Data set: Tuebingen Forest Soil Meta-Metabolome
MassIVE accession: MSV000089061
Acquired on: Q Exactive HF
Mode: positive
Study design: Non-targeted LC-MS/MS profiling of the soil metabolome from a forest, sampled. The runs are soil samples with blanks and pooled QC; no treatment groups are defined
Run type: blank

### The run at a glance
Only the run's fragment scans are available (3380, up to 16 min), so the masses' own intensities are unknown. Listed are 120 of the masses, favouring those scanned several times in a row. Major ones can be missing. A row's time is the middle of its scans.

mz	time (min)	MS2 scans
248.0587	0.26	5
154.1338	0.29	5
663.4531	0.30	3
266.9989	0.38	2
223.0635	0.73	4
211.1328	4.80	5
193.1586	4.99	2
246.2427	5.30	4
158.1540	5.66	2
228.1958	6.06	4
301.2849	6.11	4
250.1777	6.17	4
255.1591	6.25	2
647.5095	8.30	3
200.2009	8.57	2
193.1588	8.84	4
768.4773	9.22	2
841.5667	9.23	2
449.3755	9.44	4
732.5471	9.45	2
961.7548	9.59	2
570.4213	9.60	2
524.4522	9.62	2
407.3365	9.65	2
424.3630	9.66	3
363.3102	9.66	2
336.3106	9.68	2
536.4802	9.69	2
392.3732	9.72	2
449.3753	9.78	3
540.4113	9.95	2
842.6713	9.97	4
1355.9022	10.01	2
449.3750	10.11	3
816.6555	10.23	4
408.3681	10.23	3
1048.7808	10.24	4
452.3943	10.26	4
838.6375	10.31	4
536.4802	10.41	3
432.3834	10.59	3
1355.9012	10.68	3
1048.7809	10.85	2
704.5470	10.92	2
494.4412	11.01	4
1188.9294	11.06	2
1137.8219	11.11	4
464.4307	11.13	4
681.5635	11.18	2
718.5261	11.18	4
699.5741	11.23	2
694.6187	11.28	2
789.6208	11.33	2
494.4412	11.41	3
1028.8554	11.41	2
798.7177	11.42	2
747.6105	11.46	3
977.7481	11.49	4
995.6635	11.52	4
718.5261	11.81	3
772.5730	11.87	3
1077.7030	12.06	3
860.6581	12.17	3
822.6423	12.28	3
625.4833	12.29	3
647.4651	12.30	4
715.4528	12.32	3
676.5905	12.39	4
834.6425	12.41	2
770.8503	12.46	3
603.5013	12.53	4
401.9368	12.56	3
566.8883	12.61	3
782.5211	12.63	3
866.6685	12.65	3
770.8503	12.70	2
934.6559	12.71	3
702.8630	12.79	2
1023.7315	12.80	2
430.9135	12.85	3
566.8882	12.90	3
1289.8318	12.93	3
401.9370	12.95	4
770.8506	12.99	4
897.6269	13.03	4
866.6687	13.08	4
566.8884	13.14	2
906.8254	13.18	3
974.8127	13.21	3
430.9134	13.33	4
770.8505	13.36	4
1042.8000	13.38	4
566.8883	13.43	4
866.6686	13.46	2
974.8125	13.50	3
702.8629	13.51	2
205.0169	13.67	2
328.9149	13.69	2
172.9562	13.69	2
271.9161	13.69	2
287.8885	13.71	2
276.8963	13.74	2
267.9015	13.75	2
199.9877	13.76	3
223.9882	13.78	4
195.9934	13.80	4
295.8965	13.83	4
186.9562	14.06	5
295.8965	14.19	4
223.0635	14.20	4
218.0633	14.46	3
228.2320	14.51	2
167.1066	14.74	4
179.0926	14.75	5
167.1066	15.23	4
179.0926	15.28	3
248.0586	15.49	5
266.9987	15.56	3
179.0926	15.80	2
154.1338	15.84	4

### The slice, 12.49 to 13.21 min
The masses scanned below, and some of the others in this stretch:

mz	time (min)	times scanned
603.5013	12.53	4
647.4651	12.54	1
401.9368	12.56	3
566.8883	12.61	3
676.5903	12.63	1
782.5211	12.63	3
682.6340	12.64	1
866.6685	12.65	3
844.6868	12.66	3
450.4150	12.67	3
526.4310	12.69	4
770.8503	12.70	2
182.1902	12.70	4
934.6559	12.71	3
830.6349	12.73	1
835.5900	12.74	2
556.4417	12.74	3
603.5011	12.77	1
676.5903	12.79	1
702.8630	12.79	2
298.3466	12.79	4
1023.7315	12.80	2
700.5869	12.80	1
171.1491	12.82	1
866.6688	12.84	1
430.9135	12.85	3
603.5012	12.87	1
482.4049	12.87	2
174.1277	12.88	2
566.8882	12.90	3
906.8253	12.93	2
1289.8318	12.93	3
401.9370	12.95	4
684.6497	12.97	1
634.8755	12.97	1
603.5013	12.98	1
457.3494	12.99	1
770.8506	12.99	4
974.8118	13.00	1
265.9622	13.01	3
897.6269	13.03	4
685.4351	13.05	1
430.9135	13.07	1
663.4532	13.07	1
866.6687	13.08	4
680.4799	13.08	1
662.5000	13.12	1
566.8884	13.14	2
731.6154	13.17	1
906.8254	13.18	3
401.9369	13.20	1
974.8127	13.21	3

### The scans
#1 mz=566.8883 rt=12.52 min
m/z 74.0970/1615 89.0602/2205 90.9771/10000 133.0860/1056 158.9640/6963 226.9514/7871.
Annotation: Reads as salt cluster ion. Confidence 0.80.

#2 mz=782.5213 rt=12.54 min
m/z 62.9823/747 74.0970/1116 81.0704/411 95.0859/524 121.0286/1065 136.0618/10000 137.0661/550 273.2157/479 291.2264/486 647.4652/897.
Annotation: By mass alone: 136.0618 C5H6N5+, 95.0859 C7H11+, 74.0970 C4H12N+. Often a marker: 136.0618 (protonated adenine); isomers are possible.

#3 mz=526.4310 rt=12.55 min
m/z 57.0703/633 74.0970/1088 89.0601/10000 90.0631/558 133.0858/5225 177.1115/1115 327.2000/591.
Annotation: Best ion formula, uncertain: C27H60NO8+. Confidence 0.62. Likely class: Organooxygen compounds.
Assigned peaks:
  57.0703 C4H9+
Possible structures for C27H56O8 [M+NH4]+ (probability):
  CCCCCCCCCCCCCOCCOCCOCCOCCOCCOCCOCCO 0.24
  CC(C)CCCCCCCCCCOCCOCCOCCOCCOCCOCCOCCO 0.03
  CCCCCCCCCCCC(C)OCCOCCOCCOCCOCCOCCOCCO (in silico) 0.03
  not listed 0.70

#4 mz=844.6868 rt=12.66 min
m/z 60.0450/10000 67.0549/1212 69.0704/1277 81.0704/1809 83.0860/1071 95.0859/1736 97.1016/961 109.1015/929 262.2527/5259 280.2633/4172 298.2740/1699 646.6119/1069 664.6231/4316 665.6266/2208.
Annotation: A weak lead: HexCer 42:1;O4, C48H93NO10, [M+H]+. Confidence 0.62.
Assigned peaks:
  60.0450 C2H6NO+
  67.0549 C5H7+
  69.0704 C5H9+
  81.0704 C6H9+
  83.0860 C6H11+
  95.0859 C7H11+
  97.1016 C7H13+
  109.1015 C8H13+
  665.6266 C46H81O2+

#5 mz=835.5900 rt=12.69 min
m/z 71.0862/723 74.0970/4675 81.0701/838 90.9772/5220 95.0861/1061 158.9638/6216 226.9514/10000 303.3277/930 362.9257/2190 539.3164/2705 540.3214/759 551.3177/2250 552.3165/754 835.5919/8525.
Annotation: By mass alone: 95.0861 C7H11+, 81.0701 C6H9+, 74.0970 C4H12N+, 71.0862 C5H11+.

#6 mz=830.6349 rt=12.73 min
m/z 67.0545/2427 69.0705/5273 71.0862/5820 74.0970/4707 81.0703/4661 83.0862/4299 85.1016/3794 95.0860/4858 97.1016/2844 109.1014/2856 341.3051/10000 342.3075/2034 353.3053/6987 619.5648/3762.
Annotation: By mass alone: 109.1014 C8H13+, 97.1016 C7H13+, 95.0860 C7H11+, 85.1016 C6H13+, 83.0862 C6H11+, 81.0703 C6H9+, 74.0970 C4H12N+, 71.0862 C5H11+, 69.0705 C5H9+, 67.0545 C5H7+.

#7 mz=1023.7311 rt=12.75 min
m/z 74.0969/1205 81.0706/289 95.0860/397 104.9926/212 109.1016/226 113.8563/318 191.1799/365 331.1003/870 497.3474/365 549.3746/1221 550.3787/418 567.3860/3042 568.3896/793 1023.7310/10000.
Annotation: By mass alone: 109.1016 C8H13+, 95.0860 C7H11+, 81.0706 C6H9+, 74.0969 C4H12N+.

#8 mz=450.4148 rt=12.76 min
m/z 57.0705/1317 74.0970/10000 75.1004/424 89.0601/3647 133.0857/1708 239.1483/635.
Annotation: Best ion formula, uncertain: C25H56NO5+. Confidence 0.66.
Assigned peaks:
  57.0705 C4H9+

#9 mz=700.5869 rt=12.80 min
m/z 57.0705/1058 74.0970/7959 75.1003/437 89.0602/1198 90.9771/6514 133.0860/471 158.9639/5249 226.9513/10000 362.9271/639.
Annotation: By mass alone: 89.0602 C4H9O2+, 74.0970 C4H12N+, 57.0705 C4H9+.

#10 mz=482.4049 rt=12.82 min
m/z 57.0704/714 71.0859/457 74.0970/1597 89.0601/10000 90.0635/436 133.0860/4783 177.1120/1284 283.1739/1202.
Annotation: Ion C25H56NO7+, likely [M+NH4]+ of C25H52O7; structure open. Confidence 0.93. Likely class: Organooxygen compounds.
Assigned peaks:
  57.0704 C4H9+
  71.0859 C5H11+
Possible structures for C25H52O7 [M+NH4]+ (probability):
  CCCCCCCCCCCCCOCCOCCOCCOCCOCCOCCO 0.21
  CCCCCCCCCCCC(C)OCCOCCOCCOCCOCCOCCO (in silico) 0.12
  CC(C)CCCCCCCCCCOCCOCCOCCOCCOCCOCCO 0.03
  not listed 0.64

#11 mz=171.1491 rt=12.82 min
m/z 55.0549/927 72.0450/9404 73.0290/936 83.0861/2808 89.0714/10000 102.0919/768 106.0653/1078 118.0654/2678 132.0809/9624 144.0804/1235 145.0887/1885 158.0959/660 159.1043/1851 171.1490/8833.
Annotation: Ion C9H19N2O+, likely [M+H]+ of C9H18N2O; structure open. Confidence 0.81.
Assigned peaks:
  55.0549 C4H7+
  72.0450 C3H6NO+ loss of C6H13N
  83.0861 C6H11+ loss of C3H8N2O
  89.0714 C3H9N2O+ loss of C6H10
  102.0919 C5H12NO+ loss of C4H7N
  171.1490 C9H19N2O+ (precursor)
Possible structures for C9H18N2O [M+H]+ (probability):
  3-Cyclohexyl-1,1-dimethylurea, CN(C)C(=O)NC1CCCCC1 0.16
  not listed 0.84

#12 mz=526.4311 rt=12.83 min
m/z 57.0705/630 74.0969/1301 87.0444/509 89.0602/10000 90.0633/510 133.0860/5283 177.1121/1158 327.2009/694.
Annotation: Ion C27H60NO8+, likely [M+NH4]+ of C27H56O8; structure open. Confidence 0.96. Likely class: Organooxygen compounds.
Assigned peaks:
  57.0705 C4H9+
  87.0444 C4H7O2+
Possible structures for C27H56O8 [M+NH4]+ (probability):
  CCCCCCCCCCCCCOCCOCCOCCOCCOCCOCCOCCO 0.19
  CCCCCCCCCCCC(C)OCCOCCOCCOCCOCCOCCOCCO (in silico) 0.10
  not listed 0.71

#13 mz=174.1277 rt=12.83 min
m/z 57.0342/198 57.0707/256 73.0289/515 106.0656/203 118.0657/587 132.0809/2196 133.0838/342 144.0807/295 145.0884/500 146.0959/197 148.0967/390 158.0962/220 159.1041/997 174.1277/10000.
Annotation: Likely 2,2,4-Trimethyl-1,2-dihydroquinoline, CC1=CC(C)(C)Nc2ccccc21 (C12H15N, [M+H]+). Confidence 0.73. Likely class: Quinolines and derivatives.
Assigned peaks:
  57.0707 C4H9+
  106.0656 C7H8N+ loss of C5H8
  118.0657 C8H8N+ loss of C4H8
  132.0809 C9H10N+ loss of C3H6
  144.0807 C10H10N+ loss of C2H6
  145.0884 C10H11N+•
  146.0959 C10H12N+ loss of C2H4
  158.0962 C11H12N+ loss of CH4
  159.1041 C11H13N+•
  174.1277 C12H16N+ (precursor)
Possible structures for C12H15N [M+H]+ (probability):
  2,2,4-Trimethyl-1,2-dihydroquinoline, CC1=CC(C)(C)Nc2ccccc21 0.73
  not listed 0.27

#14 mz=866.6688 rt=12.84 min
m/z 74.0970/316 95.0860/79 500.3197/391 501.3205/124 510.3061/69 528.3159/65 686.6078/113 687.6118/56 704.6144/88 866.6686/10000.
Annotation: Ion C48H93NNaO10+, likely [M+Na]+ of C48H93NO10; structure open. Confidence 0.91. Likely class: Sphingolipids.
Assigned peaks:
  74.0970 C4H12N+
  95.0860 C7H11+
  500.3197 C24H47NNaO8+
  510.3061 C25H45NNaO8+
  528.3159 C25H47NNaO9+
  686.6078 C42H81NNaO4+
  866.6686 C48H93NNaO10+ (precursor)

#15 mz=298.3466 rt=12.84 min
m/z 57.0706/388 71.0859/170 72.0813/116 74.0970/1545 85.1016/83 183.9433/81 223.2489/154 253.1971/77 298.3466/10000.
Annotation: The ion is C20H44N+. Confidence 1.00. Likely class: Organonitrogen compounds.
Assigned peaks:
  57.0706 C4H9+
  71.0859 C5H11+
  72.0813 C4H10N+
  74.0970 C4H12N+
  85.1016 C6H13+
  298.3466 C20H44N+ (precursor)

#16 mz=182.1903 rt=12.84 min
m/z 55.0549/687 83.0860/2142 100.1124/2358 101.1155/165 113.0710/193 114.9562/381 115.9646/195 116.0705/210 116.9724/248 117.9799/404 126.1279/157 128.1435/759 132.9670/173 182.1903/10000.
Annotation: The ion is C12H24N+. Confidence 1.00. Likely class: Organonitrogen compounds.
Assigned peaks:
  55.0549 C4H7+
  83.0860 C6H11+ loss of C6H13N
  100.1124 C6H14N+ loss of C6H10
  126.1279 C8H16N+ loss of C4H8
  128.1435 C8H18N+ loss of C4H6
  182.1903 C12H24N+ (precursor)

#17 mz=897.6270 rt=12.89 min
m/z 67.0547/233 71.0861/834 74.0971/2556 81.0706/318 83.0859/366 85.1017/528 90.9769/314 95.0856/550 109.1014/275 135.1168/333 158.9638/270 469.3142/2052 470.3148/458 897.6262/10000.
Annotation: By mass alone: 109.1014 C8H13+, 95.0856 C7H11+, 85.1017 C6H13+, 83.0859 C6H11+, 81.0706 C6H9+, 74.0971 C4H12N+, 71.0861 C5H11+, 67.0547 C5H7+.

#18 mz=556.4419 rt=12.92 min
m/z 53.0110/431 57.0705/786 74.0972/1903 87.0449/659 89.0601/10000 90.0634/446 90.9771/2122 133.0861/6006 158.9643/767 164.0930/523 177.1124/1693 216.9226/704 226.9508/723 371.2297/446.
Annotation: [M+NH4]+ of C28H58O9; a weak lead is Octaethylene glycol monododecyl ether, CCCCCCCCCCCCOCCOCCOCCOCCOCCOCCOCCOCCO or something close to it. Confidence 0.51.
Assigned peaks:
  57.0705 C4H9+
  87.0449 C4H7O2+
  89.0601 C4H9O2+
  133.0861 C6H13O3+
  164.0930 C6H14NO4+
  177.1124 C8H17O4+
  371.2297 C16H35O9+
Possible structures for C28H58O9 [M+NH4]+ (probability):
  Octaethylene glycol monododecyl ether, CCCCCCCCCCCCOCCOCCOCCOCCOCCOCCOCCOCCO 0.42
  not listed 0.58

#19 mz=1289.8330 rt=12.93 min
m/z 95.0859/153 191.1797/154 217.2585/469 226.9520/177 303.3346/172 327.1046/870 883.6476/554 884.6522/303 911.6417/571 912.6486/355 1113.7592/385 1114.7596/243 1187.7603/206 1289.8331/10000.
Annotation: By mass alone: 95.0859 C7H11+.

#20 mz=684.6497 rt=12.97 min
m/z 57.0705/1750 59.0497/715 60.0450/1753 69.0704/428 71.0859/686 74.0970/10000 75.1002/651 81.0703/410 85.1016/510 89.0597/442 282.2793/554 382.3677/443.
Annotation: The ion is C42H86NO5+. Confidence 0.99.
Assigned peaks:
  57.0705 C4H9+
  59.0497 C3H7O+
  60.0450 C2H6NO+
  69.0704 C5H9+
  71.0859 C5H11+
  74.0970 C4H12N+
  81.0703 C6H9+
  85.1016 C6H13+
  282.2793 C18H36NO+

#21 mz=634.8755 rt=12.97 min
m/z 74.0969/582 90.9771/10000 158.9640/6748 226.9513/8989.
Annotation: Reads as salt cluster ion. Confidence 0.80.

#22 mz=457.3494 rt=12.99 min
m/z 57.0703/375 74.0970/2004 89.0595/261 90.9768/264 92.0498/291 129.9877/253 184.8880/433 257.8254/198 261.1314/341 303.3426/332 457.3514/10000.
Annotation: By mass alone: 92.0498 C6H6N+, 89.0595 C4H9O2+, 74.0970 C4H12N+, 57.0703 C4H9+.

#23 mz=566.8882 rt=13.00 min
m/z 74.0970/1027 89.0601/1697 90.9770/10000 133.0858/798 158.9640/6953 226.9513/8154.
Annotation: Reads as salt cluster ion. Confidence 0.80.

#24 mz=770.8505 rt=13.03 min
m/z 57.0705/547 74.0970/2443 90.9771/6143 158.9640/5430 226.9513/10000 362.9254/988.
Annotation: By mass alone: 74.0970 C4H12N+, 57.0705 C4H9+.

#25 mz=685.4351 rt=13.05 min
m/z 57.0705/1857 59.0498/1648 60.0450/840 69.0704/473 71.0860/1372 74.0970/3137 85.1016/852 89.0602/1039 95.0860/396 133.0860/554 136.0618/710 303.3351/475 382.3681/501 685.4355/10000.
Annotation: The ion is C42H63NaO4P+. Another ion of the same compound would help confirm this.

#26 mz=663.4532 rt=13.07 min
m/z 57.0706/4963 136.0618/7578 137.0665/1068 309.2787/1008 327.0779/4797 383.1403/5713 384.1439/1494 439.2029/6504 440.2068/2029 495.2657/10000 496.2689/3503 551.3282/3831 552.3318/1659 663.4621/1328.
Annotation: Likely Tris(2,4-di-tert-butylphenyl)phosphate, CC(C)(C)c1ccc(OP(=O)(Oc2ccc(C(C)(C)C)cc2C(C)(C)C)Oc2ccc(C(C)(C)C)cc2C(C)(C)C)c(C(C)(C)C)c1 (C42H63O4P, [M+H]+).

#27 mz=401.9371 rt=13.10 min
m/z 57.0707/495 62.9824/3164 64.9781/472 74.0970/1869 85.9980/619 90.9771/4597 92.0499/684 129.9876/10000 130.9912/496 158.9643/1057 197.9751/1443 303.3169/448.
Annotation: Reads as inorganic or metal-containing ion. Confidence 0.80.

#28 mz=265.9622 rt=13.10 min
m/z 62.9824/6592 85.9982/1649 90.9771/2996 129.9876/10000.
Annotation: Reads as inorganic or metal-containing ion. Confidence 0.80.

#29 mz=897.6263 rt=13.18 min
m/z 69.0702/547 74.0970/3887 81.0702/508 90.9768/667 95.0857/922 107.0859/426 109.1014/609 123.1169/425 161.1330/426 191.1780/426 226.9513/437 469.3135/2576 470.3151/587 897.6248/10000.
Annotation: By mass alone: 161.1330 C12H17+, 123.1169 C9H15+, 109.1014 C8H13+, 107.0859 C8H11+, 95.0857 C7H11+, 81.0702 C6H9+, 74.0970 C4H12N+, 69.0702 C5H9+.

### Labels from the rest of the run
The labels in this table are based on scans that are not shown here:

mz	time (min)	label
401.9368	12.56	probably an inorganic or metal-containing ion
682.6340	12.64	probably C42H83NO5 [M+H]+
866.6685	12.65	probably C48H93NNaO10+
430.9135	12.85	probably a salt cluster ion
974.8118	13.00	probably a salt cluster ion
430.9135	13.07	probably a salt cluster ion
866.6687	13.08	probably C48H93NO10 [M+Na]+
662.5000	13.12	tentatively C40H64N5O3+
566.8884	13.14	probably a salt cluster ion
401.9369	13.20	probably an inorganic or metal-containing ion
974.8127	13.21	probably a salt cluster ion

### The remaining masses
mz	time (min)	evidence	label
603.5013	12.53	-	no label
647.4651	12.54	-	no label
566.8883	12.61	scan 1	probably a salt cluster ion
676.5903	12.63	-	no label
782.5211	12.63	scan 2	no label
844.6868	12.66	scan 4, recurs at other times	tentatively HexCer 42:1;O4, C48H93NO10 [M+H]+ (perhaps background, or a peak's tail)
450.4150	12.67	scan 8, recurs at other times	tentatively C25H56NO5+ (perhaps background, or a peak's tail)
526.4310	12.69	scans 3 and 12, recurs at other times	probably C27H56O8 [M+NH4]+ (perhaps background, or a peak's tail)
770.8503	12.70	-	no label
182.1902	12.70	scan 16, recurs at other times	C12H24N+ (perhaps background, or a peak's tail)
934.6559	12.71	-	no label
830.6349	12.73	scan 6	no label
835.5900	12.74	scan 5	no label
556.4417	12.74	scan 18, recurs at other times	tentatively Octaethylene glycol monododecyl ether or an isomer, C28H58O9 [M+NH4]+, usually a lab contaminant (perhaps background, or a peak's tail)
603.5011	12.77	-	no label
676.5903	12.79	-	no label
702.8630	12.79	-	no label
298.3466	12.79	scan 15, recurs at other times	C20H44N+ (perhaps background, or a peak's tail)
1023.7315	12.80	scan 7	no label
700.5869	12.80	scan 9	no label
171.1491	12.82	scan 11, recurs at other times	probably C9H18N2O [M+H]+ (perhaps background, or a peak's tail)
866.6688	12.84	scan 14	probably C48H93NO10 [M+Na]+
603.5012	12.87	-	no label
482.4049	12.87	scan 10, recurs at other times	probably C25H52O7 [M+NH4]+ (perhaps background, or a peak's tail)
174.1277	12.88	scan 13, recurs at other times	likely 2,2,4-Trimethyl-1,2-dihydroquinoline, C12H15N [M+H]+, usually a lab contaminant (perhaps background, or a peak's tail)
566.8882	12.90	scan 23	probably a salt cluster ion
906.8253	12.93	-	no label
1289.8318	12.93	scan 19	no label
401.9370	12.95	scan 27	probably an inorganic or metal-containing ion
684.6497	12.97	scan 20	C42H86NO5+
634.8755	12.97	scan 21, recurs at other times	probably a salt cluster ion (perhaps background, or a peak's tail)
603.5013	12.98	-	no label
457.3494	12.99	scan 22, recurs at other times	no label (perhaps background, or a peak's tail)
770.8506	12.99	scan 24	no label
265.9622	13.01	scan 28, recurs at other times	probably an inorganic or metal-containing ion (perhaps background, or a peak's tail)
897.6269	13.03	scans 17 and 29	no label
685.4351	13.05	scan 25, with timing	probably [M+Na]+ of the molecule that gives 663.4532 (likely Tris(2,4-di-tert-butylphenyl)phosphate), usually a lab contaminant
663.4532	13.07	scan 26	likely Tris(2,4-di-tert-butylphenyl)phosphate, C42H63O4P [M+H]+, usually a lab contaminant
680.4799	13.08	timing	probably [M+NH4]+ of the molecule that gives 663.4532 (likely Tris(2,4-di-tert-butylphenyl)phosphate), usually a lab contaminant
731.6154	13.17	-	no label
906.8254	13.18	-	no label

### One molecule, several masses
- At 13.07 min, 3 masses probably come from one molecule, likely Tris(2,4-di-tert-butylphenyl)phosphate (C42H63O4P), usually a lab contaminant: 663.4532 [M+H]+, 685.4351 [M+Na]+ and 680.4799 [M+NH4]+.